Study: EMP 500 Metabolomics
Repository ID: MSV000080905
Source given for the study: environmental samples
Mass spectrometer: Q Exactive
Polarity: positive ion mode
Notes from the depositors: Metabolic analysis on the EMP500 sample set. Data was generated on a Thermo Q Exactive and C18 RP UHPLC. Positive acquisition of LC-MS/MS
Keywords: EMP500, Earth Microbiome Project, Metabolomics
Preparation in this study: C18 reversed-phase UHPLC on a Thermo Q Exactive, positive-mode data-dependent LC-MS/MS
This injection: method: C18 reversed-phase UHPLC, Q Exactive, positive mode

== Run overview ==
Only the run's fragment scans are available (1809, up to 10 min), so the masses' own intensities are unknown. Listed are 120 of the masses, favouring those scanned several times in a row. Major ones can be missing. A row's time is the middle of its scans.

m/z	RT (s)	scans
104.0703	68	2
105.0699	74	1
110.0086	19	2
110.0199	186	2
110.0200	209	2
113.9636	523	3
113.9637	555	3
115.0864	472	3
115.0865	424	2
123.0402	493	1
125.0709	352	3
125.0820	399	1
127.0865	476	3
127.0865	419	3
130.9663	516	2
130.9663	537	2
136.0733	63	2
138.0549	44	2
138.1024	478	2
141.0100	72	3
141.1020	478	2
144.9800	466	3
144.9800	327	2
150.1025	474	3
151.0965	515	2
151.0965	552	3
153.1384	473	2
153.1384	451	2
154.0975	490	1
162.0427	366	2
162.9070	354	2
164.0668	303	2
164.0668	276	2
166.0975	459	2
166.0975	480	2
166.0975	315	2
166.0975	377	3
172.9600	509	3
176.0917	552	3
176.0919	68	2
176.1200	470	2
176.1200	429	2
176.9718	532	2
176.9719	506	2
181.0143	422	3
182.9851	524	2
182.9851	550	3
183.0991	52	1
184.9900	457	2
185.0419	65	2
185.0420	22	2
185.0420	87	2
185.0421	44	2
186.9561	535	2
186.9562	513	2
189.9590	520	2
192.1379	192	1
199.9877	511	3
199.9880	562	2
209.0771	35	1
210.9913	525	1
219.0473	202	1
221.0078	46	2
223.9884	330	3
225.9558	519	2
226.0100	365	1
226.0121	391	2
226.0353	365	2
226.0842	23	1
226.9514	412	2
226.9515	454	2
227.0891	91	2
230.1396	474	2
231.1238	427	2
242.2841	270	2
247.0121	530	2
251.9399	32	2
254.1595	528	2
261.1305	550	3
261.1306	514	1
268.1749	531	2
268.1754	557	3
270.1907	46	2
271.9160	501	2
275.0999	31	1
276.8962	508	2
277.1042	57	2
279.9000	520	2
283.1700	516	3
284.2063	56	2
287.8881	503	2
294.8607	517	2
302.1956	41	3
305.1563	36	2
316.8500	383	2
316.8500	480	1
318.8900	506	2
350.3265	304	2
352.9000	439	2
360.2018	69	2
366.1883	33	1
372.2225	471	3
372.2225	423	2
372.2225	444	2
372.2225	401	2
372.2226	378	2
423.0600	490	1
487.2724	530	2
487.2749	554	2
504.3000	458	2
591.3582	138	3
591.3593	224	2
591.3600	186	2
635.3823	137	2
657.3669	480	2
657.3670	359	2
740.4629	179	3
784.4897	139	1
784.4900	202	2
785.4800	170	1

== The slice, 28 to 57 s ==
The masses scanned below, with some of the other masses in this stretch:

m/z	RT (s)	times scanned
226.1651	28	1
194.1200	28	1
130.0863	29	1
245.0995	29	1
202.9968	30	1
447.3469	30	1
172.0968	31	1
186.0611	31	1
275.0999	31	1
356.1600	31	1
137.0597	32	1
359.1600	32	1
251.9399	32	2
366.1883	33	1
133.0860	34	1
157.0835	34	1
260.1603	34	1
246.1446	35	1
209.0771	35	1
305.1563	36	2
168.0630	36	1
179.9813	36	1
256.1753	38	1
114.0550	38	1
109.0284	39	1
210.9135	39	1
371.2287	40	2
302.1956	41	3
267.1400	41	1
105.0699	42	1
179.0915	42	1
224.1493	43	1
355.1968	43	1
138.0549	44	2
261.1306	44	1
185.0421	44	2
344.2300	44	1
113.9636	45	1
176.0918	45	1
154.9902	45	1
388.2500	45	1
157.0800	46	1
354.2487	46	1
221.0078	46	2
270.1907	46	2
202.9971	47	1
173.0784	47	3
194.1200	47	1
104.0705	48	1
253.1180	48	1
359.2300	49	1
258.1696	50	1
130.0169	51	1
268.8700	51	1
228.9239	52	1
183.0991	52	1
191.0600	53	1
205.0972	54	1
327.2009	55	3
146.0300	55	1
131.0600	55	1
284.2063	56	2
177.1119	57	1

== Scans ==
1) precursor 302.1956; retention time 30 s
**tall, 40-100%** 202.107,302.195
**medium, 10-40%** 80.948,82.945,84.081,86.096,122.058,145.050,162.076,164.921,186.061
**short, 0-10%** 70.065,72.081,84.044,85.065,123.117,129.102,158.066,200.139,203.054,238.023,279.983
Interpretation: Best ion formula, uncertain: C15H28NO5+. A better scan would help confirm this. (p = 0.80).
Annotated peaks: 302.195 C15H28NO5+ (precursor); 202.107 C9H16NO4+; 162.076 C6H12NO4+; 145.050 C6H9O4+; 123.117 C9H15+; 86.096 C5H12N+; 85.065 C5H9O+; 84.081 C5H10N+; 84.044 C4H6NO+; 72.081 C4H10N+; 70.065 C4H8N+

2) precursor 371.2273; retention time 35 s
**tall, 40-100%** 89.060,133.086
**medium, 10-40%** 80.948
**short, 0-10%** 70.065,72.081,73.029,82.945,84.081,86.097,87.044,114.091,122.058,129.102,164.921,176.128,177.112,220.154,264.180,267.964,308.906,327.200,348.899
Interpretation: Best ion formula, uncertain: C16H35O9+. A better scan would help confirm this. (p = 0.79).
Annotated peaks: 177.112 C8H17O4+; 89.060 C4H9O2+; 87.044 C4H7O2+

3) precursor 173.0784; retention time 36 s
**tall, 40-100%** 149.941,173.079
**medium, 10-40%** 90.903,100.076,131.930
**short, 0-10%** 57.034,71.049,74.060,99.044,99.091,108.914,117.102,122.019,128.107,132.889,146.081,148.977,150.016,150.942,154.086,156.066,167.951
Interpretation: Best ion formula, uncertain: C6H14NaO4+. Some main peaks are unassigned, so the spectrum may be mixed.

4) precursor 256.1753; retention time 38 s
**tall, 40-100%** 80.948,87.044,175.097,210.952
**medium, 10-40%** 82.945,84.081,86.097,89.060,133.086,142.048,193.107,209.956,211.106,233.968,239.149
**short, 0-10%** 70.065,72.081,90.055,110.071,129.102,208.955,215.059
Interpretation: [M+NH4]+ of C10H22O6; probably pentaethylene glycol, OCCOCCOCCOCCOCCO or a near isomer. (p = 0.72).
Possible structures for C10H22O6 [M+NH4]+ (probability): pentaethylene glycol, OCCOCCOCCOCCOCCO 0.41; none of these 0.59
Annotated peaks: 239.149 C10H23O6+; 193.107 C8H17O5+; 175.097 C8H15O4+; 89.060 C4H9O2+; 87.044 C4H7O2+

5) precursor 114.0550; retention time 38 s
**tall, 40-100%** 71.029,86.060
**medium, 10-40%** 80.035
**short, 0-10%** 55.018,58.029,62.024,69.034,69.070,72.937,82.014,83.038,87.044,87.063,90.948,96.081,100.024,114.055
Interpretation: Composition C5H8NO2+; not identified further. Possibly formed in the source. Some main peaks are unassigned, so the spectrum may be mixed.

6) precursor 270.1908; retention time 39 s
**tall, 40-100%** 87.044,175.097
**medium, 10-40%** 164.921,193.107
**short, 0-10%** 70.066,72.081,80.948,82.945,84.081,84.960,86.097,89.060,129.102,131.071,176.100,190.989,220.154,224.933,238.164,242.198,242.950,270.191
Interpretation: Ion C11H28NO6+, likely [M+NH4]+ of C11H24O6; structure open. A better scan would help confirm this. (p = 0.71).
Annotated peaks: 270.191 C11H28NO6+ (precursor); 193.107 C8H17O5+; 175.097 C8H15O4+; 87.044 C4H7O2+

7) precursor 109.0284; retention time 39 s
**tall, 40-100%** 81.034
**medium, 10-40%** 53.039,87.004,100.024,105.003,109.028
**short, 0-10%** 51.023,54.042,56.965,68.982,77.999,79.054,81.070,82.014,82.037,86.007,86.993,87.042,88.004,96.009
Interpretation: Composition C6H5O2+; not identified further. A better scan would help confirm this. (p = 0.98).
Possible structures (probability): 1,4-benzoquinone, O=C1C=CC(=O)C=C1 as [M+H]+ 0.46; 1,2-Benzoquinone, O=C1C=CC=CC1=O as [M+H]+ 0.18; Pyrogallol, Oc1cccc(O)c1O as [M+H-H2O]+ 0.04; 5-Hydroxymethyl-2-furancarboxaldehyde, O=Cc1ccc(CO)o1 as [M+H-H2O]+ 0.03; none of these 0.29
Annotated peaks: 109.028 C6H5O2+ (precursor); 81.034 C5H5O+; 53.039 C4H5+

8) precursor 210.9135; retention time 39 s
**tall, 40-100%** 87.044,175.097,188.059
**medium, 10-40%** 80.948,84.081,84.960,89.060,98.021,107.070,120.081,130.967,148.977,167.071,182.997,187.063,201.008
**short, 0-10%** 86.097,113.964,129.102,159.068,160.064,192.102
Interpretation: Likely inorganic or metal-containing ion. A better scan would help confirm this. (p = 0.78)

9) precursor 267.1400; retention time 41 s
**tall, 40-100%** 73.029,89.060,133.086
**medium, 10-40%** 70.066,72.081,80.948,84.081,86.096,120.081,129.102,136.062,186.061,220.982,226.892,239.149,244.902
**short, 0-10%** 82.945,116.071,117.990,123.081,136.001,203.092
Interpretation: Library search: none. Formula: undetermined. Fragments with one fitting formula: 136.062 C5H6N5+, 89.060 C4H9O2+, 73.029 C3H5O2+. Commonly read as 89.060 (polyethylene glycol unit), though other structures fit.

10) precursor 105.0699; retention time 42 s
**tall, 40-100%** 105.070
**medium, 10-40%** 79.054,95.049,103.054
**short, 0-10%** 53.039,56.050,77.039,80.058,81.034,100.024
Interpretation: Composition C8H9+; not identified further.

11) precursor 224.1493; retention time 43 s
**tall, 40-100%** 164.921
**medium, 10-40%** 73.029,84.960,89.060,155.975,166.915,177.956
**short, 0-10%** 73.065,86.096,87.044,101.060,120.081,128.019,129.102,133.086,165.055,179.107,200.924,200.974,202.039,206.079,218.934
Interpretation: Composition C9H22NO5+; not identified further. A better scan would help confirm this. Some main peaks are unassigned, so the spectrum may be mixed.

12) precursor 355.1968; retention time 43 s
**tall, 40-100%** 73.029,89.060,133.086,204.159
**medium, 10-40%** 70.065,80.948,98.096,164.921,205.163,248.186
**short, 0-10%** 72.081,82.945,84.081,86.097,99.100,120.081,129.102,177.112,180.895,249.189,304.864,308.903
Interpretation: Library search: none. Formula: undetermined. Fragments with one fitting formula: 98.096 C6H12N+, 89.060 C4H9O2+, 86.097 C5H12N+, 73.029 C3H5O2+, 70.065 C4H8N+. Commonly read as 89.060 (polyethylene glycol unit), though other structures fit.

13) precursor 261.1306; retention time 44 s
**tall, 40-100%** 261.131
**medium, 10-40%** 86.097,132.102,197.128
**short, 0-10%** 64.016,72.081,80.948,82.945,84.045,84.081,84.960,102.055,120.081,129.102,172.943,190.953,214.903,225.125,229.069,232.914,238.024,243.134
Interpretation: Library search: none. Formula: undetermined. Fragments with one fitting formula: 132.102 C6H14NO2+, 129.102 C6H13N2O+, 120.081 C8H10N+, 102.055 C4H8NO2+, 86.097 C5H12N+, 84.081 C5H10N+, 84.045 C4H6NO+, 72.081 C4H10N+. Commonly read as 86.097 (leucine or isoleucine immonium), 84.081 (lysine or pipecolate immonium), 84.045 (glutamate or glutamine fragment), though other structures fit.

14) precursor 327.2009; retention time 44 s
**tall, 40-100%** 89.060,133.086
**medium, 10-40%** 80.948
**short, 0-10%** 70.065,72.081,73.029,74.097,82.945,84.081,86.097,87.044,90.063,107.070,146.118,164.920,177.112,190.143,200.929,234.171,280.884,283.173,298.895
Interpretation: Likely heptaethylene glycol, OCCOCCOCCOCCOCCOCCOCCO (C14H30O8, [M+H]+). A better scan would help confirm this. (p = 0.82).
Possible structures for C14H30O8 [M+H]+ (probability): heptaethylene glycol, OCCOCCOCCOCCOCCOCCOCCO 0.82; none of these 0.18
Annotated peaks: 177.112 C8H17O4+ from *CCOCCOCCOCCO; 89.060 C4H9O2+ from *CCOCCO; 87.044 C4H7O2+; 73.029 C3H5O2+

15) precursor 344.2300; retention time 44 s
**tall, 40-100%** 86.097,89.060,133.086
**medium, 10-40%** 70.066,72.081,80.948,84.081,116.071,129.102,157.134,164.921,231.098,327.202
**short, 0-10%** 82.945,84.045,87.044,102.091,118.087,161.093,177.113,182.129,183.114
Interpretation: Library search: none. Tentative formulas, best first: C15H30N5O4+, score 0.59. If right, neutral C15H29N5O4, [M+H]+. Assuming C15H30N5O4+: fragments: 327.202 C15H27N4O4+, 183.114 C9H15N2O2+, 182.129 C9H16N3O+, 161.093 C6H13N2O3+, 157.134 C8H17N2O+, 129.102 C6H13N2O+, 118.087 C5H12NO2+, 116.071 C5H10NO2+, 102.091 C5H12NO+, 87.044 C4H7O2+, 86.097 C5H12N+, 84.081 C5H10N+, 84.045 C4H6NO+, 72.081 C4H10N+, 70.066 C4H8N+.

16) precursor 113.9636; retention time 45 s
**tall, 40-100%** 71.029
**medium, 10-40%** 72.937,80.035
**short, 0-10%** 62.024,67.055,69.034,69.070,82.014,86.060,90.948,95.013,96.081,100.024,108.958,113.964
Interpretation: Probably not a sample metabolite as such: iron adduct ion, FeC2H4NO+. A better scan would help confirm this. (p = 0.95)

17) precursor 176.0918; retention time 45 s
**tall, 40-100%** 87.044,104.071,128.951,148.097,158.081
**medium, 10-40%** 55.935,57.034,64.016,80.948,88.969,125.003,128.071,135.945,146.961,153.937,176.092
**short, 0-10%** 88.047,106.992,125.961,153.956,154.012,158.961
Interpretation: Best ion formula, uncertain: C7H14NO4+. (p = 0.55).
Annotated peaks: 176.092 C7H14NO4+ (precursor); 158.081 C7H12NO3+; 148.097 C6H14NO3+; 128.071 C6H10NO2+; 104.071 C4H10NO2+; 87.044 C4H7O2+; 57.034 C3H5O+

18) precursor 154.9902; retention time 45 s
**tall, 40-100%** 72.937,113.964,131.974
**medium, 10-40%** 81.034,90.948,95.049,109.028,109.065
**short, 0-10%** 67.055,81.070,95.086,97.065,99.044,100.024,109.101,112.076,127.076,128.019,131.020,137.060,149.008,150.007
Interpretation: Probably not a sample metabolite as such: iron adduct ion, FeC4H7N2O+. (p = 0.96)

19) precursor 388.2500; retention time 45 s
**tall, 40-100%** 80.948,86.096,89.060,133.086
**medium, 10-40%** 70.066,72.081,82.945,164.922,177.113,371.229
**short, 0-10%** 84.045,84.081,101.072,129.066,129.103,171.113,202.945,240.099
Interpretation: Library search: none. Tentative formulas, best first: C20H38NO4S+, score 0.10. Fragments with one fitting formula: 129.103 C6H13N2O+, 129.066 C5H9N2O2+, 89.060 C4H9O2+, 86.096 C5H12N+, 72.081 C4H10N+, 70.066 C4H8N+. Commonly read as 89.060 (polyethylene glycol unit), 86.096 (leucine or isoleucine immonium), 70.066 (proline immonium), though other structures fit.

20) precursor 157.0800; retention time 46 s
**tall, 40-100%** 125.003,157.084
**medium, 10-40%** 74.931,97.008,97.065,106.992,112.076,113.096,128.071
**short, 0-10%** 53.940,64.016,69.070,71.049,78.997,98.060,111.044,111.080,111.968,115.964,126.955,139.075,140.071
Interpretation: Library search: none. Formula: undetermined. Fragments with one fitting formula: 69.070 C5H9+.

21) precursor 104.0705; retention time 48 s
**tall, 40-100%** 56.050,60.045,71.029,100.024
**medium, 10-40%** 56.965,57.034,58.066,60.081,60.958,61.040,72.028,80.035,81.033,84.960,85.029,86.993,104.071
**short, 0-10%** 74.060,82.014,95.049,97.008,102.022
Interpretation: Ion C4H10NO2+, likely [M+H]+ of C4H9NO2; structure open.

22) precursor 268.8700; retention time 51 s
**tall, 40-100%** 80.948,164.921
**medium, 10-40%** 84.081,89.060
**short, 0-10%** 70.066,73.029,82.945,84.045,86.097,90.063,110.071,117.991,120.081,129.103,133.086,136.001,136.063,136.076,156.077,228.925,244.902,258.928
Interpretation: Likely inorganic or metal-containing ion. (p = 0.80)

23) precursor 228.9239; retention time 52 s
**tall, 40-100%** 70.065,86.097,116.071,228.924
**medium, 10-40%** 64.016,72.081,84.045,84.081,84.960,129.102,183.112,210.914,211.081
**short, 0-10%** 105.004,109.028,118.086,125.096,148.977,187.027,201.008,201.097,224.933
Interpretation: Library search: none. Formula: undetermined. Precursor loses H2O to 210.914.

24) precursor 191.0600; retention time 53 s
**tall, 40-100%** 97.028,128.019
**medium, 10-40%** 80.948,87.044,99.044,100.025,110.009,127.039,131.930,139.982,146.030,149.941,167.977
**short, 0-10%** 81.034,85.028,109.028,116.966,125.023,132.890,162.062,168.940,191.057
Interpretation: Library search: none. Formula: undetermined. Fragments with one fitting formula: 97.028 C5H5O2+, 87.044 C4H7O2+, 85.028 C4H5O2+, 81.034 C5H5O+.

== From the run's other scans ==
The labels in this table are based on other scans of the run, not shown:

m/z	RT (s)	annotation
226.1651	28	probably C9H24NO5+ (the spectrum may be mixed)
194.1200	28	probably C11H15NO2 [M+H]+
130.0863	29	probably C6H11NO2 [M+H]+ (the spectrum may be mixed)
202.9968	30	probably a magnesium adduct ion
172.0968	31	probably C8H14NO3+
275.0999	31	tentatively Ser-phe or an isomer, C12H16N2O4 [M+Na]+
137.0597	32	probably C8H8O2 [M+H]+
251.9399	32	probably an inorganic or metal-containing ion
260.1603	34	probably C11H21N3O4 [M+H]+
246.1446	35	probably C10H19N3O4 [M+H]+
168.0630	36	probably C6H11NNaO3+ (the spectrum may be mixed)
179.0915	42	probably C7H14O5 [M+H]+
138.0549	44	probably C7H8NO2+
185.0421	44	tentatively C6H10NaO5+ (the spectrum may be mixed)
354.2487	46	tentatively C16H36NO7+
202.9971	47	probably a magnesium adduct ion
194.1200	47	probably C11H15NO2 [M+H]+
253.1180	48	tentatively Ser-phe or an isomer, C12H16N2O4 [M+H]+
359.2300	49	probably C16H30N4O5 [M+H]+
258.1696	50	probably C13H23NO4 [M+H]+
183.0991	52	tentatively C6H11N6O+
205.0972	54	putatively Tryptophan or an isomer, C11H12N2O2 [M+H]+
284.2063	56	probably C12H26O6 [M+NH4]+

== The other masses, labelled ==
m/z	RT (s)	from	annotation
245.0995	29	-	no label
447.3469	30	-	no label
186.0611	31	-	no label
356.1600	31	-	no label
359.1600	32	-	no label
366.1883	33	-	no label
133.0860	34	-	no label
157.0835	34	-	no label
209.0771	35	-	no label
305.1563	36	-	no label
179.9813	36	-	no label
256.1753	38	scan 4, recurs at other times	likely pentaethylene glycol or an isomer, C10H22O6 [M+NH4]+, usually a lab contaminant (perhaps background, or a peak's tail)
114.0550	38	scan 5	probably C5H8NO2+ (the spectrum may be mixed)
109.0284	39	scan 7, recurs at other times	probably C6H5O2+ (perhaps background, or a peak's tail)
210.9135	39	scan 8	probably an inorganic or metal-containing ion
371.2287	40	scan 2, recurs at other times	tentatively C16H35O9+ (perhaps background, or a peak's tail)
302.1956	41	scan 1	tentatively C15H28NO5+
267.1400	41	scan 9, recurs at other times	no label (perhaps background, or a peak's tail)
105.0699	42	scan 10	probably C8H9+
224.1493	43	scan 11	probably C9H22NO5+ (the spectrum may be mixed)
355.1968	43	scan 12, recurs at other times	no label (perhaps background, or a peak's tail)
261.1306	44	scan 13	no label
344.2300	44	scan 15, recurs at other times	no label (perhaps background, or a peak's tail)
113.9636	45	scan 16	probably an iron adduct ion
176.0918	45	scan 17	tentatively C7H14NO4+
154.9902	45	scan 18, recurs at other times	probably an iron adduct ion (perhaps background, or a peak's tail)
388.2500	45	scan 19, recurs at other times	no label (perhaps background, or a peak's tail)
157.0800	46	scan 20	no label
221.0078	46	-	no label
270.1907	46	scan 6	probably C11H24O6 [M+NH4]+
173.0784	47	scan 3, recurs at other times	tentatively C6H14NaO4+ (the spectrum may be mixed) (perhaps background, or a peak's tail)
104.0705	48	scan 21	probably C4H9NO2 [M+H]+
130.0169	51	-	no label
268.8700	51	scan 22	probably an inorganic or metal-containing ion
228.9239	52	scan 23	no label
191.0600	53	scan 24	no label
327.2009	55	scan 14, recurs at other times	likely heptaethylene glycol, C14H30O8 [M+H]+, usually a lab contaminant (perhaps background, or a peak's tail)
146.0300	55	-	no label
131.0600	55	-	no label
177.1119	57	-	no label